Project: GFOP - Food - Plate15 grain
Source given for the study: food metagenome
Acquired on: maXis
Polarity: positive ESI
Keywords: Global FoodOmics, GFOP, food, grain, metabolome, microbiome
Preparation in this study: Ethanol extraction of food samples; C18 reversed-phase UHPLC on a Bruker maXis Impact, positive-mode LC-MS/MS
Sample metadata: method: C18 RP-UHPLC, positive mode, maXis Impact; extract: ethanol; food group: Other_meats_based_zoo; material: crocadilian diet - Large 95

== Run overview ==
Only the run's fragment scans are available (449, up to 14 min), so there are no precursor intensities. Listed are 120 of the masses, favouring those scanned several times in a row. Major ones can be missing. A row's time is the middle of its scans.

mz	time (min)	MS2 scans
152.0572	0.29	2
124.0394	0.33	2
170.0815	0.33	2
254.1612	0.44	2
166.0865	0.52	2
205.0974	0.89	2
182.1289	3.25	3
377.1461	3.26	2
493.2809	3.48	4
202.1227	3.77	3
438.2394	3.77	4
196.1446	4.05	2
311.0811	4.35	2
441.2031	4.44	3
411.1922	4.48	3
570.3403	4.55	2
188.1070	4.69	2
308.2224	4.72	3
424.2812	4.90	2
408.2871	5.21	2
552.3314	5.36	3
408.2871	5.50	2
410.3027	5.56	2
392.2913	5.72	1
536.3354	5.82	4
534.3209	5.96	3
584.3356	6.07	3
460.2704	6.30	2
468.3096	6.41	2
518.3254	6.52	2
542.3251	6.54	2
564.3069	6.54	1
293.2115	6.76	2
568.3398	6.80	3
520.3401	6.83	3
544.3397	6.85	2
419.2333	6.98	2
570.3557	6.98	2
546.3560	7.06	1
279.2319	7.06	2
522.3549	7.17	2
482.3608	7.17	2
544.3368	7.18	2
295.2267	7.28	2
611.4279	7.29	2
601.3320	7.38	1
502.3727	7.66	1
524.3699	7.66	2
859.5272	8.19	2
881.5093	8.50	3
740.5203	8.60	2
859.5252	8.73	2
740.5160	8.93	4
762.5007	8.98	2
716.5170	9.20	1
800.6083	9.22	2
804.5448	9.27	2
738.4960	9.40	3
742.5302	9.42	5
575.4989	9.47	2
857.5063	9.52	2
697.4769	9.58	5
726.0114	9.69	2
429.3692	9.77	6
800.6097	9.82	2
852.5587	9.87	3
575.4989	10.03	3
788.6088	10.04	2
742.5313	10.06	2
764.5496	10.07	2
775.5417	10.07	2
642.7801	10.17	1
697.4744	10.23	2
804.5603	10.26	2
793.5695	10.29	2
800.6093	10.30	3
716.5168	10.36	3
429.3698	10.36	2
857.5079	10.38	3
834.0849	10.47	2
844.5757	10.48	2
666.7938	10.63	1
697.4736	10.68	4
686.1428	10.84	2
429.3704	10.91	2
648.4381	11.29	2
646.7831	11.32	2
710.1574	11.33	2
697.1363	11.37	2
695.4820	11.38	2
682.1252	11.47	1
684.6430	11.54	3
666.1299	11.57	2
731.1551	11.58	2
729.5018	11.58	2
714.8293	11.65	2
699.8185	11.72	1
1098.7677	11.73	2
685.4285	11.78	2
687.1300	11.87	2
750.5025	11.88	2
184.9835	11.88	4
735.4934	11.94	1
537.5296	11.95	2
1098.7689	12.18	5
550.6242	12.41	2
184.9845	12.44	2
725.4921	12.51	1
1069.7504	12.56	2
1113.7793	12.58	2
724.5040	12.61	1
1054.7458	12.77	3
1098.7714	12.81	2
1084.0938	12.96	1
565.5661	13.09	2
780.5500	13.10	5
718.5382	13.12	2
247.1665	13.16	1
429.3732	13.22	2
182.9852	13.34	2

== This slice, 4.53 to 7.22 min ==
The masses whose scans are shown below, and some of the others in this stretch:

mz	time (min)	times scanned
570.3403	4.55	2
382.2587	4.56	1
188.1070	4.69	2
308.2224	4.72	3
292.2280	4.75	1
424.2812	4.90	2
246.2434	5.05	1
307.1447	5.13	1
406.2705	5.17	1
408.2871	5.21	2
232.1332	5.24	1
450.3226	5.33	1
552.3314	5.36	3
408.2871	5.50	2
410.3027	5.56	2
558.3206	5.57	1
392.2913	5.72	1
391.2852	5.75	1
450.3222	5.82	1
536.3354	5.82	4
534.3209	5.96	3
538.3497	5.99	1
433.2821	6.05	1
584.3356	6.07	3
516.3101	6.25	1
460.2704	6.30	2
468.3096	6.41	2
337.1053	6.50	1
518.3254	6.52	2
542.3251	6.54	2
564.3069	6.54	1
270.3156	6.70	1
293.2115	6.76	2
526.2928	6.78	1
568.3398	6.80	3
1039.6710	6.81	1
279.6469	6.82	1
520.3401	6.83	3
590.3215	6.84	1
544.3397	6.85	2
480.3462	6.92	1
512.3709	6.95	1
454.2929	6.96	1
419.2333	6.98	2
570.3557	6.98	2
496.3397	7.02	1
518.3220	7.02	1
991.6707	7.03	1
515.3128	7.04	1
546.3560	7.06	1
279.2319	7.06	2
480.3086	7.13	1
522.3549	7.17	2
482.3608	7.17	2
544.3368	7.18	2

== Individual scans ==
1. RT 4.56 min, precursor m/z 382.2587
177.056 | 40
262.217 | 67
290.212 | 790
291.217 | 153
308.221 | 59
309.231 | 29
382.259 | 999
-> Ranked ion formulas (unconfirmed): C21H36NO5+, score 0.81. If C21H36NO5+: peaks explained: 308.221 C18H30NO3+, 290.212 C18H28NO2+, 262.217 C17H28NO+.

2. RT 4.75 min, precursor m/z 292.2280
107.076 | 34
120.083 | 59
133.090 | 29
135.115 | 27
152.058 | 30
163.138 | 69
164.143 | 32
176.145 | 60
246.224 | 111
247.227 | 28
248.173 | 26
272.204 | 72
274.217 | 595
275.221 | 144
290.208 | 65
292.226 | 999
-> Neutral losses: H2O to 274.217. Ranked ion formulas (unconfirmed): C18H30NO2+, score 0.80. The first would be C18H29NO2 as [M+H]+.

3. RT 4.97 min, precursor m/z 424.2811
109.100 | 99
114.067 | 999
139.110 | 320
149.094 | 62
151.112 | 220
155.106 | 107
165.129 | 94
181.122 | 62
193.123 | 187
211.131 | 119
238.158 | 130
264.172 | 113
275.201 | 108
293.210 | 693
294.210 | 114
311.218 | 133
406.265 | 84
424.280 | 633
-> Fragments with one fitting formula: 165.129 C11H17O+. Ranked ion formulas (unconfirmed): C22H38N3O5+, score 0.21.

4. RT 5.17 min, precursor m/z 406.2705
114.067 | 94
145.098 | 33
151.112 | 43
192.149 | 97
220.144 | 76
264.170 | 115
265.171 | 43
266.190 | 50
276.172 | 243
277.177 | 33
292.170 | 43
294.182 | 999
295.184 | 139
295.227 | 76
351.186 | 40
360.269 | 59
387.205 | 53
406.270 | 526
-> Best ion formula, uncertain: C22H36N3O4+. (p = 0.87).
Annotated peaks:
- 114.067: C4H8N3O+
- 151.112: C10H15O+
- 192.149: C11H18N3+
- 220.144: C12H18N3O+
- 264.170: C14H22N3O2+
- 266.190: C19H24N+
- 276.172: C15H22N3O2+
- 292.170: C20H22NO+
- 294.182: C15H24N3O3+
- 295.227: C18H31O3+
- 406.270: C22H36N3O4+ (precursor)

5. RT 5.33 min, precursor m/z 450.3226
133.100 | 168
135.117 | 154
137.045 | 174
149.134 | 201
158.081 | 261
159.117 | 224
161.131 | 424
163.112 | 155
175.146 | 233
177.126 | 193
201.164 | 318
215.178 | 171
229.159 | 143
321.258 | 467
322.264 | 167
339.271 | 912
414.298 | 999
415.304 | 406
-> Fragments with one fitting formula: 159.117 C12H15+, 135.117 C10H15+, 133.100 C10H13+.

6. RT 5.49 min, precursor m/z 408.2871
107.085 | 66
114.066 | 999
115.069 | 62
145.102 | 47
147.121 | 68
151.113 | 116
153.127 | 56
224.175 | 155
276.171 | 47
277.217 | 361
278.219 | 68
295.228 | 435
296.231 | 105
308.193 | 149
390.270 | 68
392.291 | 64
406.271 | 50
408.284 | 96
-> Fragments with one fitting formula: 151.113 C10H15O+, 114.066 C4H8N3O+, 107.085 C8H11+. Ranked ion formulas (unconfirmed): C22H38N3O4+, score 0.15.

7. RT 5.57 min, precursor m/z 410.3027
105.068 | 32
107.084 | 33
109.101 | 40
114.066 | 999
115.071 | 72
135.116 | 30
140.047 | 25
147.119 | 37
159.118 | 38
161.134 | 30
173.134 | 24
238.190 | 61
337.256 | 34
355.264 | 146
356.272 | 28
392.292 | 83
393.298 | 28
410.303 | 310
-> Ranked ion formulas (unconfirmed): C22H40N3O4+, score 0.74. The first would be C22H39N3O4 as [M+H]+. If C22H40N3O4+: peaks explained: 392.292 C22H38N3O3+, 238.190 C13H24N3O+, 114.066 C4H8N3O+, 109.101 C8H13+.

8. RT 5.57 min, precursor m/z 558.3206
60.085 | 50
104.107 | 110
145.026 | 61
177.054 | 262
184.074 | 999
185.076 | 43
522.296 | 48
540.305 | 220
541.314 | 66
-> Likely formula C28H48NO8P ([M+H]+, ion C28H49NO8P+). (p = 0.87). Likely class: Glycerophospholipids.
Annotated peaks:
- 104.107: C5H14NO+
- 145.026: C2H10O5P+
- 177.054: C10H9O3+
- 184.074: C5H15NO4P+
- 522.296: C28H45NO6P+ (loss of 2 H2O)

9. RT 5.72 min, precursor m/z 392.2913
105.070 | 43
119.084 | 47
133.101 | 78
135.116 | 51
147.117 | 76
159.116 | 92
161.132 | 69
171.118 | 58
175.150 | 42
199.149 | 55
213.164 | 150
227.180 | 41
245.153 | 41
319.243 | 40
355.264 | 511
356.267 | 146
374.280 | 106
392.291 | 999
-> Neutral losses: H2O to 374.280. Ranked ion formulas (unconfirmed): C22H38N3O3+, score 0.87. The first would be C22H37N3O3 as [M+H]+. If C22H38N3O3+: assigned ions: 374.280 C22H36N3O2+, 227.180 C17H23+, 213.164 C16H21+, 199.149 C15H19+, 171.118 C13H15+, 147.117 C11H15+, 135.116 C10H15+, 133.101 C10H13+, 105.070 C8H9+.

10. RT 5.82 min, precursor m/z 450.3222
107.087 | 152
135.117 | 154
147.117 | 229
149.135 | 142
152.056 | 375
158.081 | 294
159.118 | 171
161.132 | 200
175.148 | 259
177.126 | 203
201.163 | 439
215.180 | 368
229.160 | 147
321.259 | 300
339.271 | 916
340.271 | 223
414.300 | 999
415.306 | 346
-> Glycoursodeoxycholic acid, CC(CCC(=O)NCC(=O)O)C1CCC2C3C(O)CC4CC(O)CCC4(C)C3CCC12C or a close isomer (C26H43NO5, [M+H]+). (p = 0.99). Likely class: Steroids and steroid derivatives.
Annotated peaks:
- 135.117: C10H15+
- 147.117: C11H15+
- 152.056: C4H10NO5+
- 158.081: C7H12NO3+
- 159.118: C12H15+
- 161.132: C12H17+
- 175.148: C13H19+
- 201.163: C15H21+
- 215.180: C16H23+
- 229.160: C16H21O+
- 321.259: C24H33+
- 414.300: C26H40NO3+ (loss of 2 H2O)
Structure candidates for C26H43NO5 [M+H]+, most likely first:
- Glycoursodeoxycholic acid, CC(CCC(=O)NCC(=O)O)C1CCC2C3C(O)CC4CC(O)CCC4(C)C3CCC12C: 0.41
- glycodeoxycholic acid, CC(CCC(=O)NCC(=O)O)C1CCC2C3CCC4CC(O)CCC4(C)C3CC(O)C12C: 0.03
- none of these: 0.56

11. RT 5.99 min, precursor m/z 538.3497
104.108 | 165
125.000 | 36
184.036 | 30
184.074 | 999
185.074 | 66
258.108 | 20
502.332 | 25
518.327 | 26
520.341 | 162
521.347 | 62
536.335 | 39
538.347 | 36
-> Likely formula C26H52NO8P ([M+H]+, ion C26H53NO8P+). (p = 0.98). Likely class: Glycerophospholipids.
Annotated peaks:
- 104.108: C5H14NO+
- 184.074: C5H15NO4P+
- 520.341: C26H51NO7P+ (loss of H2O)
- 538.347: C26H53NO8P+ (precursor)

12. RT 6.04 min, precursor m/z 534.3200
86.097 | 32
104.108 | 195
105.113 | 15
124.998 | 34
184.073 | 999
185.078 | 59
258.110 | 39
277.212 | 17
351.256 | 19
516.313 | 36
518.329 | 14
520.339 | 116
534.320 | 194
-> Best ion formula, uncertain: C26H49NO8P+. (p = 0.58). Likely class: Glycerophospholipids.
Annotated peaks:
- 104.108: C5H14NO+
- 184.073: C5H15NO4P+
- 534.320: C26H49NO8P+ (precursor)

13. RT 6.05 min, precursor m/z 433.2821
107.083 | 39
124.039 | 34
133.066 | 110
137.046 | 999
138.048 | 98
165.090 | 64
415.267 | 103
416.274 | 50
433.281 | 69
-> Best ion formula, uncertain: C23H37N4O4+. (p = 0.61).
Annotated peaks:
- 137.046: C5H5N4O+
- 433.281: C23H37N4O4+ (precursor)

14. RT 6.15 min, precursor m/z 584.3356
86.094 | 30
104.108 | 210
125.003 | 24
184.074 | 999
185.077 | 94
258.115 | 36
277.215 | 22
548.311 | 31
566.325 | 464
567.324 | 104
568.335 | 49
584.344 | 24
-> Likely formula C30H50NO8P ([M+H]+, ion C30H51NO8P+). (p = 0.95). Likely class: Glycerophospholipids.
Annotated peaks:
- 104.108: C5H14NO+
- 184.074: C5H15NO4P+
- 566.325: C30H49NO7P+ (loss of H2O)

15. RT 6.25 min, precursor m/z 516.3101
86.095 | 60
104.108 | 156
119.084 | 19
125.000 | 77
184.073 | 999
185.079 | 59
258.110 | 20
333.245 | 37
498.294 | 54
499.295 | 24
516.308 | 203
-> Level 3: LPC 18:4 | C26H46NO7P | [M+H]+.
Annotated peaks:
- 104.108: C5H14NO+
- 125.000: C2H6O4P+
- 184.073: C5H15NO4P+
- 516.308: C26H47NO7P+ (precursor)

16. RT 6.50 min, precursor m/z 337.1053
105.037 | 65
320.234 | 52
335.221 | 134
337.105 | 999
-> Ion formula C18H18NaO5+; adduct and structure open. This ion alone may not settle the call.

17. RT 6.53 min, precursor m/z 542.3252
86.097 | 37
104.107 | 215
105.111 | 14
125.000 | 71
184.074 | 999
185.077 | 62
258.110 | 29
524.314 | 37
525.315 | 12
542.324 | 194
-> lysophosphatidylcholine; LPC 20:5; C28H48NO7P; [M+H]+. The chain is known only by its carbons and double bonds.
Annotated peaks:
- 104.107: C5H14NO+
- 125.000: C2H6O4P+
- 184.074: C5H15NO4P+
- 542.324: C28H49NO7P+ (precursor)

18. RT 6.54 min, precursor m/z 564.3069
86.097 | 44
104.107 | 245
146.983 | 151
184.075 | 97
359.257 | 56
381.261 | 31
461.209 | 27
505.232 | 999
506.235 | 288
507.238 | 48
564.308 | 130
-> Appears at about the same time as scan 17, and the two masses fit one molecule, C28H48NO7P, as [M+H]+ there and [M+Na]+ here. Likely the lipid LPC 20:5 (C28H48NO7P, [M+Na]+). (p = 0.73).
Annotated peaks:
- 86.097: C5H12N+
- 104.107: C5H14NO+
- 146.983: C4H4O4P+
- 184.075: C12H10NO+
- 505.232: C25H39NaO7P+ (loss of C3H9N)
- 564.308: C28H48NNaO7P+ (precursor)

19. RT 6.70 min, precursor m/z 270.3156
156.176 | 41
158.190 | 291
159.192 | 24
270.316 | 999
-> [M]+ of C18H40N, probably Dimethyldioctylammonium, CCCCCCCC[N+](C)(C)CCCCCCCC. (p = 0.83). Likely class: Organonitrogen compounds.
Annotated peaks:
- 158.190: C10H24N+
- 270.316: C18H40N+ (precursor)
Structure candidates for C18H40N [M]+, most likely first:
- Dimethyldioctylammonium, CCCCCCCC[N+](C)(C)CCCCCCCC: 0.83
- none of these: 0.17

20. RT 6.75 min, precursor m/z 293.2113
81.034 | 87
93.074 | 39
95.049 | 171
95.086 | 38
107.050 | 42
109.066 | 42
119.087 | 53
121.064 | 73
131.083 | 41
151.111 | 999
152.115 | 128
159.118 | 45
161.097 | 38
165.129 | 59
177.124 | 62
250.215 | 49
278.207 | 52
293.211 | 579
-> Ion formula C18H29O3+; adduct and structure open. (p = 1.00).
Annotated peaks:
- 81.034: C5H5O+
- 95.049: C6H7O+
- 107.050: C7H7O+
- 109.066: C7H9O+
- 119.087: C9H11+
- 151.111: C10H15O+
- 293.211: C18H29O3+ (precursor)
Structure candidates for C18H28O3 [M+H]+, most likely first:
- CCCCCc1ccc(C=CCCCCCCC(=O)O)o1 (in silico): 0.12
- none of these: 0.88

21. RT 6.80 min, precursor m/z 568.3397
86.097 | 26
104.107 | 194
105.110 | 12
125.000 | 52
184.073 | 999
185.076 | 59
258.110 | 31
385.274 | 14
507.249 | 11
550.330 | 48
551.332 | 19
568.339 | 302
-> lysophosphatidylcholine; LPC 22:6; C30H50NO7P; [M+H]+.
Annotated peaks:
- 104.107: C5H14NO+
- 125.000: C2H6O4P+
- 184.073: C5H15NO4P+
- 550.330: C30H49NO6P+ (loss of H2O)
- 568.339: C30H51NO7P+ (precursor)

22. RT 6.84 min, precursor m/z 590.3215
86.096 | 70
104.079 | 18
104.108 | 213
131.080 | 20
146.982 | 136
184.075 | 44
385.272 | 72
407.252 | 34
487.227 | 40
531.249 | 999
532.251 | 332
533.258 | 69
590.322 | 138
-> Elutes with scan 21, and the two masses fit one molecule, C30H50NO7P, as [M+H]+ there and [M+Na]+ here. A weak lead: LPC 22:6, C30H50NO7P, [M+Na]+. (p = 0.63).
Annotated peaks:
- 86.096: C5H12N+
- 104.108: C5H14NO+
- 146.982: C2H5NaO4P+
- 531.249: C27H41NaO7P+ (loss of C3H9N)
- 590.322: C30H50NNaO7P+ (precursor)

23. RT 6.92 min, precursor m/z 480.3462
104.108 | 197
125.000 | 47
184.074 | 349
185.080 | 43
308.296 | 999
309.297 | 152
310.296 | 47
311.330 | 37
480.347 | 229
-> Likely formula C24H50NO6P ([M+H]+, ion C24H51NO6P+). (p = 0.90). Likely class: Glycerophospholipids.
Annotated peaks:
- 104.108: C5H14NO+
- 125.000: C2H6O4P+
- 184.074: C5H15NO4P+
- 308.296: C20H38NO+
- 480.347: C24H51NO6P+ (precursor)

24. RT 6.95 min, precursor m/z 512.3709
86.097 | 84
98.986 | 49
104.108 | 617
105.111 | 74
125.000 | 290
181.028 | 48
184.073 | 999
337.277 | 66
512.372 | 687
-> Likely formula C25H54NO7P ([M+H]+, ion C25H55NO7P+). (p = 0.98). Likely class: Glycerophospholipids.
Annotated peaks:
- 86.097: C5H12N+
- 125.000: C2H6O4P+
- 184.073: C5H15NO4P+
- 512.372: C25H55NO7P+ (precursor)
Structure candidates for C25H54NO7P [M+H]+, most likely first:
- 1-O-(2-methoxyhexadecyl)-glycerol-3-phosphocholine, CCCCCCCCCCCCCCC(COCC(O)COP(=O)([O-])OCC[N+](C)(C)C)OC: 0.47
- none of these: 0.53

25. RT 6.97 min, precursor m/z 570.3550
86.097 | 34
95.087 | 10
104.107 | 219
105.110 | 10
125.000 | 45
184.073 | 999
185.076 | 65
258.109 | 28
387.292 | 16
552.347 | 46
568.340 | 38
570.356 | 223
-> [M+H]+ of LPC 22:5, C30H52NO7P (rule-based lipid annotation).
Annotated peaks:
- 104.107: C5H14NO+
- 125.000: C2H6O4P+
- 184.073: C5H15NO4P+
- 552.347: C30H51NO6P+ (loss of H2O)
- 570.356: C30H53NO7P+ (precursor)

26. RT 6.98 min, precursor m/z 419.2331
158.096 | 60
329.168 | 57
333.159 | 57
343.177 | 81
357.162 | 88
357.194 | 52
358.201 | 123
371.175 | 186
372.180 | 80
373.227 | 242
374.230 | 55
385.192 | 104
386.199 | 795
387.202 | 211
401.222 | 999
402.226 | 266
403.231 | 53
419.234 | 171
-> Likely formula C26H30N2O3 ([M+H]+, ion C26H31N2O3+). (p = 0.76).
Annotated peaks:
- 158.096: C11H12N+
- 333.159: C21H21N2O2+ (loss of C5H10O)
- 357.162: C23H21N2O2+
- 371.175: C24H23N2O2+
- 373.227: C25H29N2O+ (loss of CH2O2)
- 385.192: C25H25N2O2+
- 386.199: C25H26N2O2+•
- 401.222: C26H29N2O2+ (loss of H2O)
- 419.234: C26H31N2O3+ (precursor)

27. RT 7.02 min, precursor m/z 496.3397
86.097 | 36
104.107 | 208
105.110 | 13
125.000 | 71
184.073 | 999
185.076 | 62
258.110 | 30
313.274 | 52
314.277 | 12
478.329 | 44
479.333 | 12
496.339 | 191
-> Level 3: LPC 16:0 | C24H50NO7P | [M+H]+.
Annotated peaks:
- 104.107: C5H14NO+
- 125.000: C2H6O4P+
- 184.073: C5H15NO4P+
- 313.274: C19H37O3+
- 478.329: C24H49NO6P+ (loss of H2O)
- 496.339: C24H51NO7P+ (precursor)

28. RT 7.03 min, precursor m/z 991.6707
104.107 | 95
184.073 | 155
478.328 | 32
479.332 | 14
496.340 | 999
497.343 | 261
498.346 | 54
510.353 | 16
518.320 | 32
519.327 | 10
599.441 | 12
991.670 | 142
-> Elutes with scan 27, and together they fit one molecule, C24H50NO7P, as [M+H]+ there and [2M+H]+ here. So this ion is probably C48H101N2O14P2+.
Annotated peaks:
- 104.107: C5H14NO+
- 184.073: C5H15NO4P+
- 496.340: C24H51NO7P+
- 991.670: C48H101N2O14P2+ (precursor)

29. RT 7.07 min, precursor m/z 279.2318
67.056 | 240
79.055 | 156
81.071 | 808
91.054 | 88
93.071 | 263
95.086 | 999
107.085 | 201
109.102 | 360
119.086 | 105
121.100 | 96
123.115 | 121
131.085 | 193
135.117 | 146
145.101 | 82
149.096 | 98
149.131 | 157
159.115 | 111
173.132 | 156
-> Ion formula C18H31O2+; adduct and structure open. (p = 1.00). Likely class: Fatty Acyls.
Annotated peaks:
- 79.055: C6H7+
- 81.071: C6H9+
- 91.054: C7H7+
- 93.071: C7H9+
- 95.086: C7H11+
- 107.085: C8H11+
- 109.102: C8H13+
- 119.086: C9H11+
- 131.085: C10H11+
- 135.117: C10H15+
- 145.101: C11H13+
- 149.096: C10H13O+

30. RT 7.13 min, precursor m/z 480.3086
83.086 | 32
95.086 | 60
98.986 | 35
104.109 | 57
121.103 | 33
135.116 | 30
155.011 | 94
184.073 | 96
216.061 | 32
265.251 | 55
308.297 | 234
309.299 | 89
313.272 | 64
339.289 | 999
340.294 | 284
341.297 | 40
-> Ion formula C23H47NO7P+; adduct and structure open. (p = 1.00).
Annotated peaks:
- 95.086: C7H11+
- 155.011: C3H8O5P+
- 184.073: C5H15NO4P+
- 308.297: C20H38NO+
- 339.289: C21H39O3+

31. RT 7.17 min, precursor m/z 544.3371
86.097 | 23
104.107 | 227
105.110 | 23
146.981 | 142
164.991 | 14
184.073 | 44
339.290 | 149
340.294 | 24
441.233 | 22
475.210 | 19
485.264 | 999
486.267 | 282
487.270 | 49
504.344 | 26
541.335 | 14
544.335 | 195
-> Likely formula C26H52NO7P ([M+Na]+, ion C26H52NNaO7P+). (p = 0.99). Likely class: Glycerophospholipids.
Annotated peaks:
- 104.107: C5H14NO+
- 146.981: C2H5NaO4P+
- 339.290: C21H39O3+
- 485.264: C23H43NaO7P+ (loss of C3H9N)
- 544.335: C26H52NNaO7P+ (precursor)

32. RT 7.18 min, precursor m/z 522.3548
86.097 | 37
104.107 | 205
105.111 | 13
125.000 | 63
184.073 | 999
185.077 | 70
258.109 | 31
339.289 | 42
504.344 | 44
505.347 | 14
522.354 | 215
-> Appears at about the same time as scan 31, and together they fit one molecule, C26H52NO7P, as [M+Na]+ there and [M+H]+ here. [M+H]+ of LPC 18:1, C26H52NO7P (rule-based lipid annotation).
Annotated peaks:
- 104.107: C5H14NO+
- 125.000: C2H6O4P+
- 184.073: C5H15NO4P+
- 339.289: C21H39O3+
- 504.344: C26H51NO6P+ (loss of H2O)
- 522.354: C26H53NO7P+ (precursor)

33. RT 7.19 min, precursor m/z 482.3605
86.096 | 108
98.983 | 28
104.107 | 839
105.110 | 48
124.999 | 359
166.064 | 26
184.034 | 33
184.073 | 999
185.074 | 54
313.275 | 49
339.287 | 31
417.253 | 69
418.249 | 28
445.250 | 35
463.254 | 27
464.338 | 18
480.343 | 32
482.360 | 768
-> C24H52NO6P, seen as [M+H]+: LPC O-16:0. Branching and the place of the chain on the backbone are not determined.
Annotated peaks:
- 86.096: C5H12N+
- 104.107: C5H14NO+
- 124.999: C2H6O4P+
- 166.064: C5H13NO3P+
- 184.073: C5H15NO4P+
- 482.360: C24H53NO6P+ (precursor)

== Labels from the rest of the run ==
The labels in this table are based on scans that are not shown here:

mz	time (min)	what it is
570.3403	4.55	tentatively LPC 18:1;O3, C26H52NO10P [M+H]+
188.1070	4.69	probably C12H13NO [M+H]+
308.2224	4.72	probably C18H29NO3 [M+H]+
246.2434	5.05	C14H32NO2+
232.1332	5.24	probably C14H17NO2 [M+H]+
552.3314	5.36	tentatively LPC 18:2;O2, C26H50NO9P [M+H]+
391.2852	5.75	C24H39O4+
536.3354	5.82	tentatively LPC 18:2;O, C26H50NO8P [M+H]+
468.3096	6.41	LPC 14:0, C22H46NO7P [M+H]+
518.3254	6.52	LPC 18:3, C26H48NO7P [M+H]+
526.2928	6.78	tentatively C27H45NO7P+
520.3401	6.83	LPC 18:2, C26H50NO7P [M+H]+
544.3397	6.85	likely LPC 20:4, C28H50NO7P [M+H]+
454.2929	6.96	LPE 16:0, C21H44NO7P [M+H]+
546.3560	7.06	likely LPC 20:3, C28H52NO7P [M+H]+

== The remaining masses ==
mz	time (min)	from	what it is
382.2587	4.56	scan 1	not assigned
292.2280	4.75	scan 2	not assigned
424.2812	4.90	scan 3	not assigned
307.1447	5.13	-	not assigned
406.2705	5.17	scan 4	tentatively C22H36N3O4+
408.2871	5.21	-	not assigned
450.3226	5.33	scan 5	not assigned
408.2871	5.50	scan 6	not assigned
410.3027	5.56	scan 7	not assigned
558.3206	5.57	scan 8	probably C28H48NO8P [M+H]+
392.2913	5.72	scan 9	not assigned
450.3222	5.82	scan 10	Glycoursodeoxycholic acid or an isomer, C26H43NO5 [M+H]+
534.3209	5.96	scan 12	tentatively C26H49NO8P+
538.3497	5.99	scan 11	probably C26H52NO8P [M+H]+
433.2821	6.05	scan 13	tentatively C23H37N4O4+
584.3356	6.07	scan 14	probably C30H50NO8P [M+H]+
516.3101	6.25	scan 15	LPC 18:4, C26H46NO7P [M+H]+
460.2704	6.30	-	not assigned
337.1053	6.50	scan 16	probably C18H18NaO5+
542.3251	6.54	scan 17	LPC 20:5, C28H48NO7P [M+H]+
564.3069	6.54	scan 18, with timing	probably [M+Na]+ of the molecule that gives 542.3251 (LPC 20:5)
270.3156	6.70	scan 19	likely Dimethyldioctylammonium, C18H40N [M]+, usually a lab contaminant
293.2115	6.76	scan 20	C18H29O3+
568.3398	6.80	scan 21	LPC 22:6, C30H50NO7P [M+H]+
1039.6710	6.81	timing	probably [2M+H]+ of the molecule that gives 520.3401 (LPC 18:2)
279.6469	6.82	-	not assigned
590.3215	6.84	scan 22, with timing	probably [M+Na]+ of the molecule that gives 568.3398 (LPC 22:6)
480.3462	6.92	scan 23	probably C24H50NO6P [M+H]+
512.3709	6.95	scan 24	probably C25H54NO7P [M+H]+
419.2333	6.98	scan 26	probably C26H30N2O3 [M+H]+
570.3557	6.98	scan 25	LPC 22:5, C30H52NO7P [M+H]+
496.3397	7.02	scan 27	LPC 16:0, C24H50NO7P [M+H]+
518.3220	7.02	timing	probably [M+Na]+ of the molecule that gives 496.3397 (LPC 16:0)
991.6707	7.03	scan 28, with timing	probably [2M+H]+ of the molecule that gives 496.3397 (LPC 16:0)
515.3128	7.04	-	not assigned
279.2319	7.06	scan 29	C18H31O2+
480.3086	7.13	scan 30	C23H47NO7P+
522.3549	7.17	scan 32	LPC 18:1, C26H52NO7P [M+H]+
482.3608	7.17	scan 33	putatively LPC O-16:0, C24H52NO6P [M+H]+
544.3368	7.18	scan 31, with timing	probably [M+Na]+ of the molecule that gives 522.3549 (LPC 18:1)

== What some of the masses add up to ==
- At 6.54 min, 2 masses probably come from one molecule, LPC 20:5 (C28H48NO7P): 542.3251 [M+H]+ and 564.3069 [M+Na]+.
- At 6.80 min, 2 masses probably come from one molecule, LPC 22:6 (C30H50NO7P): 568.3398 [M+H]+ and 590.3215 [M+Na]+.
- At 6.83 min, 2 masses probably come from one molecule, LPC 18:2 (C26H50NO7P): 520.3401 [M+H]+ and 1039.6710 [2M+H]+.
- At 7.02 min, 3 masses probably come from one molecule, LPC 16:0 (C24H50NO7P): 496.3397 [M+H]+, 518.3220 [M+Na]+ and 991.6707 [2M+H]+.
- At 7.17 min, 2 masses probably come from one molecule, LPC 18:1 (C26H52NO7P): 522.3549 [M+H]+ and 544.3368 [M+Na]+.